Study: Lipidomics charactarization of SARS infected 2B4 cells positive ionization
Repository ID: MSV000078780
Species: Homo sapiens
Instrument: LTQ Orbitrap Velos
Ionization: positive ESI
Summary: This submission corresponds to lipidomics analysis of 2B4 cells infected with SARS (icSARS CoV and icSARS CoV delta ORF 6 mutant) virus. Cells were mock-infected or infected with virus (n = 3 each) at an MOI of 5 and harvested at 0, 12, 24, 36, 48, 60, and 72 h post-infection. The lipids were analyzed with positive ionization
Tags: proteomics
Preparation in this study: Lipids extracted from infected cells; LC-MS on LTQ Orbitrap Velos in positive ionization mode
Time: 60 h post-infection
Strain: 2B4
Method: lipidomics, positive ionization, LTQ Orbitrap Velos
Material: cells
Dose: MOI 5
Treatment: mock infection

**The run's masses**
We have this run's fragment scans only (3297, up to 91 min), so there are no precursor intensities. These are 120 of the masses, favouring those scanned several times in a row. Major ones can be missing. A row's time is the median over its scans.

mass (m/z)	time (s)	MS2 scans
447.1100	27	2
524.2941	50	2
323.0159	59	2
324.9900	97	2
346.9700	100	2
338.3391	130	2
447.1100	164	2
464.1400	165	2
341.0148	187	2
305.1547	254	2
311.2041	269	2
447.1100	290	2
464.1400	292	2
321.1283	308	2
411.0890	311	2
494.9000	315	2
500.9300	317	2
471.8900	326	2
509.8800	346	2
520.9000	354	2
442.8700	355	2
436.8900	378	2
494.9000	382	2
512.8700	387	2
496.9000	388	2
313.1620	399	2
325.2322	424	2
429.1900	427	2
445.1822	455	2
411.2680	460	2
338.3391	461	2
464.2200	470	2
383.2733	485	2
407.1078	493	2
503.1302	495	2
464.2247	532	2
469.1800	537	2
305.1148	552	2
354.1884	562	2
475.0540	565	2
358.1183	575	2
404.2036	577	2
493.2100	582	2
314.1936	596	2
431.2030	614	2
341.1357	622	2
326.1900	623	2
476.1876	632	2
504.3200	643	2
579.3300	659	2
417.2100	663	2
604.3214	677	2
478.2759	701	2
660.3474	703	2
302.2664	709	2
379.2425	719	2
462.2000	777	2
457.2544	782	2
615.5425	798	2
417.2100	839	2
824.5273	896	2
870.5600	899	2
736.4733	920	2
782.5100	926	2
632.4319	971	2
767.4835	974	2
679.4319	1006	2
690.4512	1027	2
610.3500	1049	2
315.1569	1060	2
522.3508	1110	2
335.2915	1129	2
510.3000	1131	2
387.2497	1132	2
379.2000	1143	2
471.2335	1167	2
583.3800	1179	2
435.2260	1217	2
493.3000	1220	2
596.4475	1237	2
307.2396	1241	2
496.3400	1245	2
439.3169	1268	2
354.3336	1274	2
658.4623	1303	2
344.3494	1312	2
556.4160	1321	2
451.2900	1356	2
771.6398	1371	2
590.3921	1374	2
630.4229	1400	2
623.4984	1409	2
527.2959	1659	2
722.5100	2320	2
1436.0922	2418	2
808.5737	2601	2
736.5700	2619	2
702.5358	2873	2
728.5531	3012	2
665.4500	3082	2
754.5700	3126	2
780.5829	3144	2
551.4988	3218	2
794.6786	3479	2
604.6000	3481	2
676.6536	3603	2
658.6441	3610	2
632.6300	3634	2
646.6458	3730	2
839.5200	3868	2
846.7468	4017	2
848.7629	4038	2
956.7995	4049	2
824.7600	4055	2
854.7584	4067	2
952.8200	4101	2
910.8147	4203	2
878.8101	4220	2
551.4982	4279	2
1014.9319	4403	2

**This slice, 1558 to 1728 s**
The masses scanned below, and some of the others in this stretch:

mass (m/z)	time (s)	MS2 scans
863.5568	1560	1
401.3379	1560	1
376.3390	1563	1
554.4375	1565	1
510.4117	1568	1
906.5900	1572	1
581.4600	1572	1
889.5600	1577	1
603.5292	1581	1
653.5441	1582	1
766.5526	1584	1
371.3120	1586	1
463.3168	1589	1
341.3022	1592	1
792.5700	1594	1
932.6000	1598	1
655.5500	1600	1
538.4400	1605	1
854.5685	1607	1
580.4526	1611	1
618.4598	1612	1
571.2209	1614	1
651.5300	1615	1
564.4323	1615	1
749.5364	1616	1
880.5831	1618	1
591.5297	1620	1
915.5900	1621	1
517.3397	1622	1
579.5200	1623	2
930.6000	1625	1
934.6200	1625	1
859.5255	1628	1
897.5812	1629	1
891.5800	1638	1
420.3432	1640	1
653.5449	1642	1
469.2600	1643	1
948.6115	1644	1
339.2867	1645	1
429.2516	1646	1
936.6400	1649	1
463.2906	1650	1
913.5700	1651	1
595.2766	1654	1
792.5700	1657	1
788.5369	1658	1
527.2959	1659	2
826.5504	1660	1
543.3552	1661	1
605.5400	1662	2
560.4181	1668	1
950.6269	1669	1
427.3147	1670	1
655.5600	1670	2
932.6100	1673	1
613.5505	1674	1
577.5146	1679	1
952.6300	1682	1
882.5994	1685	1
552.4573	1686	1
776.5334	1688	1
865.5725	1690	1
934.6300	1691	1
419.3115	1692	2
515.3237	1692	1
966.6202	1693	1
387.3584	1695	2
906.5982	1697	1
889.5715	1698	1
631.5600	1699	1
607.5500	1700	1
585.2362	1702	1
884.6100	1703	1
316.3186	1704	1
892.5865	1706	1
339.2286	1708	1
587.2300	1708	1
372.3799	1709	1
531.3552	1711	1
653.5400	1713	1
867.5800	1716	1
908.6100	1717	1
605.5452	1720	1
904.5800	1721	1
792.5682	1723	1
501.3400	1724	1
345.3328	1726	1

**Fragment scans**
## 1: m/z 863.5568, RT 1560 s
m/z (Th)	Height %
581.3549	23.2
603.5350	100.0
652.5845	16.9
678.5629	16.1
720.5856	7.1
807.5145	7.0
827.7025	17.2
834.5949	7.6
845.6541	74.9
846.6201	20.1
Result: Tentative composition C45H84O13P+.

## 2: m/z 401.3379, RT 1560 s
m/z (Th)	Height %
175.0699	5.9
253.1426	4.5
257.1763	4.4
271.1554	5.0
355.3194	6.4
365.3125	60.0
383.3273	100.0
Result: C27H45O2+; most likely C27H44O2 as [M+H]+. No structure assigned. Likely class: Steroids and steroid derivatives.
Assigned peaks:
  383.3273 = C27H43O+ (H2O lost)
Possible structures for C27H44O2 [M+H]+ (probability):
  46% alfacalcidol, C=C1C(=CC=C2CCCC3(C)C2CCC3C(C)CCCC(C)C)CC(O)CC1O
  8% cholesta-5,7-dien-3beta,25-diol, CC(CCCC(C)(C)O)C1CCC2C3=CC=C4CC(O)CCC4(C)C3CCC21C
  8% Cholesta-5,7-diene-1,3-diol, CC(C)CCCC(C)C1CCC2C3=CC=C4CC(O)CC(O)C4(C)C3CCC21C
  38% not listed

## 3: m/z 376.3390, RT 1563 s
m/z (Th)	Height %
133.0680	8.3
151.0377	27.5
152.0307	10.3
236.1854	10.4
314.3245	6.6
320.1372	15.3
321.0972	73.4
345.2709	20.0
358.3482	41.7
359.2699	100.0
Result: Tentative composition C21H46NO4+. This scan alone may not settle the call. Much of the strong signal is not assigned to this ion.

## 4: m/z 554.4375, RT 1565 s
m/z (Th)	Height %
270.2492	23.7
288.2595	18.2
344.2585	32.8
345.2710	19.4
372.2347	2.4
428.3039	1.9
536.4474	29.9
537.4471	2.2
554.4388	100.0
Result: Tentative composition C32H60NO6+. This scan alone may not settle the call.

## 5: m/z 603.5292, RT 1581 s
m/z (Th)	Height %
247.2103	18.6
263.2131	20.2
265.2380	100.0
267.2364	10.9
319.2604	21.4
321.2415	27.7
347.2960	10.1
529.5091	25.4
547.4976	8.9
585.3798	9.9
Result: Composition C39H71O4+; not identified further. This scan alone may not settle the call.

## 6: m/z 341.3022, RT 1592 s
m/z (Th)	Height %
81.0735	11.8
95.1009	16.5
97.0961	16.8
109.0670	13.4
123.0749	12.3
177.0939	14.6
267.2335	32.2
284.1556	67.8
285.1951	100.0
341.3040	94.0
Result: Tentative composition C21H41O3+. This scan alone may not settle the call. Much of the strong signal is not assigned to this ion.

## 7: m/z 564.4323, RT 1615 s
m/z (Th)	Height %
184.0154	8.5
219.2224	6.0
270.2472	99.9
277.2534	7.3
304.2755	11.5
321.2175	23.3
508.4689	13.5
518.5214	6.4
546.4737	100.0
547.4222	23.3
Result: Tentative composition C30H63NO6P+. This scan alone may not settle the call.

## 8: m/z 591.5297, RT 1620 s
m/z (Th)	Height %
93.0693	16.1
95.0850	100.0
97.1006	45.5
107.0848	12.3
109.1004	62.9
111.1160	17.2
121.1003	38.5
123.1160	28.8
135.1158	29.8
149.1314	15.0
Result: Composition C38H71O4+; not identified further. Likely class: Glycerolipids.
Assigned peaks:
  93.0693 = C7H9+
  95.0850 = C7H11+
  97.1006 = C7H13+
  107.0848 = C8H11+
  109.1004 = C8H13+
  111.1160 = C8H15+
  121.1003 = C9H13+
  123.1160 = C9H15+
  135.1158 = C10H15+
  149.1314 = C11H17+

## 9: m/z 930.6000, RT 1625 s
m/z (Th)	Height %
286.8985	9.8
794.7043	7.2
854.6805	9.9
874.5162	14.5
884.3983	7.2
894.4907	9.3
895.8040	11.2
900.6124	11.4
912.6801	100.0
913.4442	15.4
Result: Tentative composition C49H89NO13P+. Much of the strong signal is not assigned to this ion.

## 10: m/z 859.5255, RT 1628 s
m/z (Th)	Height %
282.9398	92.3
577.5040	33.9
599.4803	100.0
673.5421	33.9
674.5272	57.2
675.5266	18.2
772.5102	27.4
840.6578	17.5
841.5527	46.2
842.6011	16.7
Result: Tentative composition C43H81NaO13P+. This scan alone may not settle the call.

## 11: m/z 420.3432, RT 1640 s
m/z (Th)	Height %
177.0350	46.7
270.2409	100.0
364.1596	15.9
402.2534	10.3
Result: Tentative composition C26H46NO3+. This scan alone may not settle the call.
Assigned peaks:
  270.2409 = C16H32NO2+ (C10H14O lost)

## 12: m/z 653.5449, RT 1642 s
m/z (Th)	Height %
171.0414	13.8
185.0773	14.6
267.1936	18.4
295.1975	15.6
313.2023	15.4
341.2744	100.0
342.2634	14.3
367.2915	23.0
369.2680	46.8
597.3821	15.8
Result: Composition C43H73O4+; not identified further. This scan alone may not settle the call. Much of the strong signal is not assigned to this ion.

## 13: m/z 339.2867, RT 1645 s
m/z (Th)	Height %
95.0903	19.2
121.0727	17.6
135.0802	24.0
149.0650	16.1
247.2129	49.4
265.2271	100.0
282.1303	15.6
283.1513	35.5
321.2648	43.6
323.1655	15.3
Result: Composition C21H39O3+; not identified further. This scan alone may not settle the call. Much of the strong signal is not assigned to this ion.

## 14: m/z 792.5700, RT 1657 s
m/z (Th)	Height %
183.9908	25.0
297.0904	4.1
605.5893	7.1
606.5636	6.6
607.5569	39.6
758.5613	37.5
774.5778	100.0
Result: Tentative composition C42H83NO10P+. This scan alone may not settle the call. Much of the strong signal is not assigned to this ion.

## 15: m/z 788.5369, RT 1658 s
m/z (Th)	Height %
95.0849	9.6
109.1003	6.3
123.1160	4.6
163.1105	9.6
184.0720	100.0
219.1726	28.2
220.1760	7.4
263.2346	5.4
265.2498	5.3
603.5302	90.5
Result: phosphatidylserine; PS 36:2; C42H78NO10P; [M+H]+. Only the total of carbons and double bonds is known.
Assigned peaks:
  95.0849 = C7H11+
  109.1003 = C8H13+
  123.1160 = C9H15+
  163.1105 = C11H15O+
  219.1726 = C15H23O+
  263.2346 = C18H31O+
  265.2498 = C18H33O+
  603.5302 = C39H71O4+ (C3H8NO6P lost)

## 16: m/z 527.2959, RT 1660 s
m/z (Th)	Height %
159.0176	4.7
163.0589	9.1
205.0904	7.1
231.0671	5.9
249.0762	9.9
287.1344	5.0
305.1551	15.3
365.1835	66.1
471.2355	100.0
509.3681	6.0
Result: C31H43O7+; most likely C31H42O7 as [M+H]+. No structure assigned. This scan alone may not settle the call.
Assigned peaks:
  163.0589 = C6H11O5+
  471.2355 = C27H35O7+ (C4H8 lost)
Possible structures (probability):
  14% CC(C)(C)c1cc(CCC(=O)OCC2(COC(=O)CCc3ccc(O)c(C(C)(C)C)c3)COC2)ccc1O as [M+H]+ (in silico)
  8% CC(C)(C)c1cc(CCC(=O)OCC(CO)(CO)COC(=O)CCc2ccc(O)c(C(C)(C)C)c2)ccc1O as [M+H-H2O]+
  78% not listed

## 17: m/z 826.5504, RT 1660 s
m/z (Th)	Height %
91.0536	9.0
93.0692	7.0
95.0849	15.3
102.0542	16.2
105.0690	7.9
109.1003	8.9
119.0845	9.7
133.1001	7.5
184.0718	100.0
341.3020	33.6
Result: Lipid PS 39:4 (C45H80NO10P, [M+H]+); chains and positions are not fixed.
Assigned peaks:
  91.0536 = C7H7+
  93.0692 = C7H9+
  95.0849 = C7H11+
  102.0542 = C4H8NO2+
  105.0690 = C8H9+
  109.1003 = C8H13+
  119.0845 = C9H11+
  133.1001 = C10H13+
  184.0718 = C5H15NO4P+
  341.3020 = C21H41O3+

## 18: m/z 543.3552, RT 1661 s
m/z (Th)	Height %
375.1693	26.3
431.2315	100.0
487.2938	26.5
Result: C33H52O4P+; most likely C33H51O4P as [M+H]+. No structure assigned.
Assigned peaks:
  375.1693 = C21H28O4P+ (C12H24 lost)
  431.2315 = C25H36O4P+ (C8H16 lost)
  487.2938 = C29H44O4P+ (C4H8 lost)

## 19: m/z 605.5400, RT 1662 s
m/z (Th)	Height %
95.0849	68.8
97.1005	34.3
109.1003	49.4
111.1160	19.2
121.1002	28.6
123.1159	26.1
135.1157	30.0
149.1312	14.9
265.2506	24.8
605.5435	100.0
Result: Small ions: 149.1312 C11H17+, 135.1157 C10H15+, 123.1159 C9H15+, 121.1002 C9H13+, 111.1160 C8H15+, 109.1003 C8H13+, 97.1005 C7H13+, 95.0849 C7H11+. Formula candidates: C34H73N2O6+, score 0.17. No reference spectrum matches.

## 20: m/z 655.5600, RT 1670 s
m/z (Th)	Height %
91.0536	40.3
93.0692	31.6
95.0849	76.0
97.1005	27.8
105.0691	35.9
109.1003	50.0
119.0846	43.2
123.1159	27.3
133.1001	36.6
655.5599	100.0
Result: C43H75O4+; most likely C43H76O5 as [M+H-H2O]+. No structure assigned. Likely class: Glycerolipids.
Assigned peaks:
  91.0536 = C7H7+
  93.0692 = C7H9+
  95.0849 = C7H11+
  97.1005 = C7H13+
  105.0691 = C8H9+
  109.1003 = C8H13+
  119.0846 = C9H11+
  123.1159 = C9H15+
  133.1001 = C10H13+
  655.5599 = precursor

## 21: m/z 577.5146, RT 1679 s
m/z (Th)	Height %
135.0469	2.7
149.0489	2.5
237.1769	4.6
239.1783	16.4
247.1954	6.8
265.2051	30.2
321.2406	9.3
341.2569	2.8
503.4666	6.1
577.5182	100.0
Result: Tentative composition C37H69O4+. This scan alone may not settle the call.

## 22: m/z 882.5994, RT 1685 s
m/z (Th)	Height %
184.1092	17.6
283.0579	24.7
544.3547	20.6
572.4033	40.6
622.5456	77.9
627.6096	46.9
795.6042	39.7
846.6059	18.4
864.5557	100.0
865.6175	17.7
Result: Tentative composition C45H89NO13P+. Likely class: Glycerophospholipids. This ion alone may not settle the call.
Assigned peaks:
  184.1092 = C6H19NO3P+
  283.0579 = C16H11O5+
  544.3547 = C29H52O9+•
  572.4033 = C31H59NO6P+
  795.6042 = C43H88O10P+ (C2HNO3 lost)

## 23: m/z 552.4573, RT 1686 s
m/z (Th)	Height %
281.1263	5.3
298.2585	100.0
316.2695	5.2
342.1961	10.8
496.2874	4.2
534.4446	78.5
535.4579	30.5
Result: Tentative composition C33H62NO5+. This scan alone may not settle the call.

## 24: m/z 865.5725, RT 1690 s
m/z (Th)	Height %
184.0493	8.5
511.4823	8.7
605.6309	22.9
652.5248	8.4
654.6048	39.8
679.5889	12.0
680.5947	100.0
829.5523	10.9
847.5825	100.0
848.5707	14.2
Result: Tentative composition C45H86O13P+. This ion alone may not settle the call.

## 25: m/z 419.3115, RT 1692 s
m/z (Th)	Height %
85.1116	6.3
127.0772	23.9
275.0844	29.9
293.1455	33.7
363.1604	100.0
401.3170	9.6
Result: Composition C26H43O4+; not identified further. This scan alone may not settle the call. Much of the strong signal is not assigned to this ion.

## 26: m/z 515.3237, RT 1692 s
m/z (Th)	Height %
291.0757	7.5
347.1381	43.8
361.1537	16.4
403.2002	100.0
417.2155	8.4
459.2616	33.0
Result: C31H48O4P+; most likely C31H47O4P as [M+H]+. No structure assigned.
Assigned peaks:
  291.0757 = C15H16O4P+
  347.1381 = C19H24O4P+ (C12H24 lost)
  361.1537 = C20H26O4P+ (C11H22 lost)
  403.2002 = C23H32O4P+ (C8H16 lost)
  417.2155 = C24H34O4P+ (C7H14 lost)
  459.2616 = C27H40O4P+ (C4H8 lost)

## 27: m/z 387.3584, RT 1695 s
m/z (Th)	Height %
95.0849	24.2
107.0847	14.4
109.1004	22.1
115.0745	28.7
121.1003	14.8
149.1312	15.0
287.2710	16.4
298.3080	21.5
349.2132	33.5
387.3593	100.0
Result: C27H47O+; most likely C27H46O as [M+H]+. No structure assigned. Likely class: Steroids and steroid derivatives.
Assigned peaks:
  95.0849 = C7H11+
  107.0847 = C8H11+
  109.1004 = C8H13+
  121.1003 = C9H13+
  149.1312 = C11H17+
  287.2710 = C21H35+ (C6H12O lost)
  387.3593 = precursor
Possible structures for C27H46O [M+H]+ (probability):
  8% Cholesterol, CC(C)CCCC(C)C1CCC2C3CC=C4CC(O)CCC4(C)C3CCC12C
  4% CC(C)CCCC(C)C1CCC2(C)C3=CCC4CC(O)CCC4(C)C3CCC12
  88% not listed

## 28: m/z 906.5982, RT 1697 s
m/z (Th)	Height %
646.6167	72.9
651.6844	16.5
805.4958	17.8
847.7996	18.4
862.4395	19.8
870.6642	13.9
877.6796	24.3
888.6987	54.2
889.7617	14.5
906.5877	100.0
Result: Tentative composition C47H89NO13P+. This ion alone may not settle the call.

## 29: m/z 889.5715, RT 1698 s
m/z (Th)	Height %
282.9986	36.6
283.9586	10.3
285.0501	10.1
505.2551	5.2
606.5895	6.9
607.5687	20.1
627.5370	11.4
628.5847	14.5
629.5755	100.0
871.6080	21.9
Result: A weak lead: PI 38:3, C47H85O13P, [M+H]+. This scan alone may not settle the call.
Assigned peaks:
  282.9986 = C11H8O7P+
  285.0501 = C12H14O6P+

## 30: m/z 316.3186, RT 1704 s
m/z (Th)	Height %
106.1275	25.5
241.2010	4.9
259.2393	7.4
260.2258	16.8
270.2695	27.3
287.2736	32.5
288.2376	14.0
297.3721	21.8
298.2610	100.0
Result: Tentative composition C19H42NO2+.

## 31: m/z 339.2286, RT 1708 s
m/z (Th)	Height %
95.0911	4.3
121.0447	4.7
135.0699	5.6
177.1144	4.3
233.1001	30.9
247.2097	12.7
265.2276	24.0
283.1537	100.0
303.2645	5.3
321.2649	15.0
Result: Composition C23H31O2+; not identified further. This scan alone may not settle the call. Much of the strong signal is not assigned to this ion.

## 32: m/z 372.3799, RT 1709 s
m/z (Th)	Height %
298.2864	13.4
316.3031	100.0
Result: Tentative composition C23H50NO2+. This scan alone may not settle the call. Much of the strong signal is not assigned to this ion.

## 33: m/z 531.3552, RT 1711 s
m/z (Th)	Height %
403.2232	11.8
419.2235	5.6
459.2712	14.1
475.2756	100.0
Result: Tentative composition C32H52O4P+. This scan alone may not settle the call. Much of the strong signal is not assigned to this ion.

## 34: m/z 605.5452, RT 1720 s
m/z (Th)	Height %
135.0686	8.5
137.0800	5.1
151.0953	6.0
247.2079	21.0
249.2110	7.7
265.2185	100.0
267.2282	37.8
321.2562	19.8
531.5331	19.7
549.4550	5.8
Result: Composition C39H73O4+; not identified further. This scan alone may not settle the call.

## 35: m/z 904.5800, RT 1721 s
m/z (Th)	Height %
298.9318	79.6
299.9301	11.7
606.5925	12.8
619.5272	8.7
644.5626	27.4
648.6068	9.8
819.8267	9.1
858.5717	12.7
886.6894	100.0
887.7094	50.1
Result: Tentative composition C47H87NO13P+. This scan alone may not settle the call.

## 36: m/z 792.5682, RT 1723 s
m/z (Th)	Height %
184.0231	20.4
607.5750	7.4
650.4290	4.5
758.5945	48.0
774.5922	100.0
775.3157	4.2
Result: Tentative composition C42H83NO10P+. Much of the strong signal is not assigned to this ion.

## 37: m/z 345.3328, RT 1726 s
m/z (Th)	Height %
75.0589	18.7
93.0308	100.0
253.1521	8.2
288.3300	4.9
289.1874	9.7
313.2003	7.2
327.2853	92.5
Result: Tentative composition C21H45O3+. This scan alone may not settle the call. Much of the strong signal is not assigned to this ion.

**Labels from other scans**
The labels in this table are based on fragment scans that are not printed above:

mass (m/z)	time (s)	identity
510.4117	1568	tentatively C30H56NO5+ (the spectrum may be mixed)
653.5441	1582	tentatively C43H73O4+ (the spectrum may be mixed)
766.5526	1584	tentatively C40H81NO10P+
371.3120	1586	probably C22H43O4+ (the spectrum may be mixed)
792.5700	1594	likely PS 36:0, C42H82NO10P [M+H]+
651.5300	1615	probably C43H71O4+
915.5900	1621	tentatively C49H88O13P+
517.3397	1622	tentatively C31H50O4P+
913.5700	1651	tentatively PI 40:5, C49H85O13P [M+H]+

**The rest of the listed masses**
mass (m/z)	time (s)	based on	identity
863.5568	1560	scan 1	tentatively C45H84O13P+
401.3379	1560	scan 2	probably C27H44O2 [M+H]+
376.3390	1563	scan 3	tentatively C21H46NO4+ (the spectrum may be mixed)
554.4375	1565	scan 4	tentatively C32H60NO6+
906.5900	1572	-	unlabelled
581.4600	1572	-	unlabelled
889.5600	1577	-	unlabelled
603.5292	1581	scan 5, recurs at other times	probably C39H71O4+ (perhaps background, or a peak's tail)
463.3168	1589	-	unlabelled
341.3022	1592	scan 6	tentatively C21H41O3+ (the spectrum may be mixed)
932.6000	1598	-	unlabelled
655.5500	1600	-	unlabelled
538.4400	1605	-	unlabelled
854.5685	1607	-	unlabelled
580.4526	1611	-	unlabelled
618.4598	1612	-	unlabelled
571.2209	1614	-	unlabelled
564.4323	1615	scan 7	tentatively C30H63NO6P+
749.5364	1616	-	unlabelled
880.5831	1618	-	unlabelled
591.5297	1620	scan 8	C38H71O4+
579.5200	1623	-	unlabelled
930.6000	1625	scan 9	tentatively C49H89NO13P+ (the spectrum may be mixed)
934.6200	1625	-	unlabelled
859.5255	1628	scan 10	tentatively C43H81NaO13P+
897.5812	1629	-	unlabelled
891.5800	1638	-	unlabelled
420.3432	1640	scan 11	tentatively C26H46NO3+
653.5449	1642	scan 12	probably C43H73O4+ (the spectrum may be mixed)
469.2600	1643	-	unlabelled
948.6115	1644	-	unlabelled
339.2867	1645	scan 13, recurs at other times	probably C21H39O3+ (the spectrum may be mixed) (perhaps background, or a peak's tail)
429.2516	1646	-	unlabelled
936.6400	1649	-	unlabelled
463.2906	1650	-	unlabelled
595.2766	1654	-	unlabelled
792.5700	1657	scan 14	tentatively C42H83NO10P+ (the spectrum may be mixed)
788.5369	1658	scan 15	PS 36:2, C42H78NO10P [M+H]+
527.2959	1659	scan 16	probably C31H42O7 [M+H]+
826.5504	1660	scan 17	PS 39:4, C45H80NO10P [M+H]+
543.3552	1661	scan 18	probably C33H51O4P [M+H]+
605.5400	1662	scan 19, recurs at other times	unlabelled (perhaps background, or a peak's tail)
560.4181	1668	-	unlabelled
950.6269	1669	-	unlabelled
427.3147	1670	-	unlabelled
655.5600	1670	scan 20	probably C43H76O5 [M+H-H2O]+
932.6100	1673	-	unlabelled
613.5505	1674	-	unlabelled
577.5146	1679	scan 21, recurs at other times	tentatively C37H69O4+ (perhaps background, or a peak's tail)
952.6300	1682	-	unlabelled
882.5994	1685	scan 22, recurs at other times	tentatively C45H89NO13P+ (perhaps background, or a peak's tail)
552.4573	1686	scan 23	tentatively C33H62NO5+
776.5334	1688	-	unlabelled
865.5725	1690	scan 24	tentatively C45H86O13P+
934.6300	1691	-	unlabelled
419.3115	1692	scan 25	probably C26H43O4+ (the spectrum may be mixed)
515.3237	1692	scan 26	probably C31H47O4P [M+H]+
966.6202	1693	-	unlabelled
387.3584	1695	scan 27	probably C27H46O [M+H]+
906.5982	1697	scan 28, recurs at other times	tentatively C47H89NO13P+ (perhaps background, or a peak's tail)
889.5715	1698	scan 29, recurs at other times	tentatively PI 38:3, C47H85O13P [M+H]+ (perhaps background, or a peak's tail)
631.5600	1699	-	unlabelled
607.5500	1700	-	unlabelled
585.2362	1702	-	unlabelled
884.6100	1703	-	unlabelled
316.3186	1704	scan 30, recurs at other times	tentatively C19H42NO2+ (perhaps background, or a peak's tail)
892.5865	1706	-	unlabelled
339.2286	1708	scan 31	probably C23H31O2+ (the spectrum may be mixed)
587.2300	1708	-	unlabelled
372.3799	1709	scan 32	tentatively C23H50NO2+ (the spectrum may be mixed)
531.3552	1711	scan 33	tentatively C32H52O4P+ (the spectrum may be mixed)
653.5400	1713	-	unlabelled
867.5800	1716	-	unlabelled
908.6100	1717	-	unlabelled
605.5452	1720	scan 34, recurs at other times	probably C39H73O4+ (perhaps background, or a peak's tail)
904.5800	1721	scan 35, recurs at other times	tentatively C47H87NO13P+ (perhaps background, or a peak's tail)
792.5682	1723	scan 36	tentatively C42H83NO10P+ (the spectrum may be mixed)
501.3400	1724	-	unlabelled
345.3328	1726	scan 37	tentatively C21H45O3+ (the spectrum may be mixed)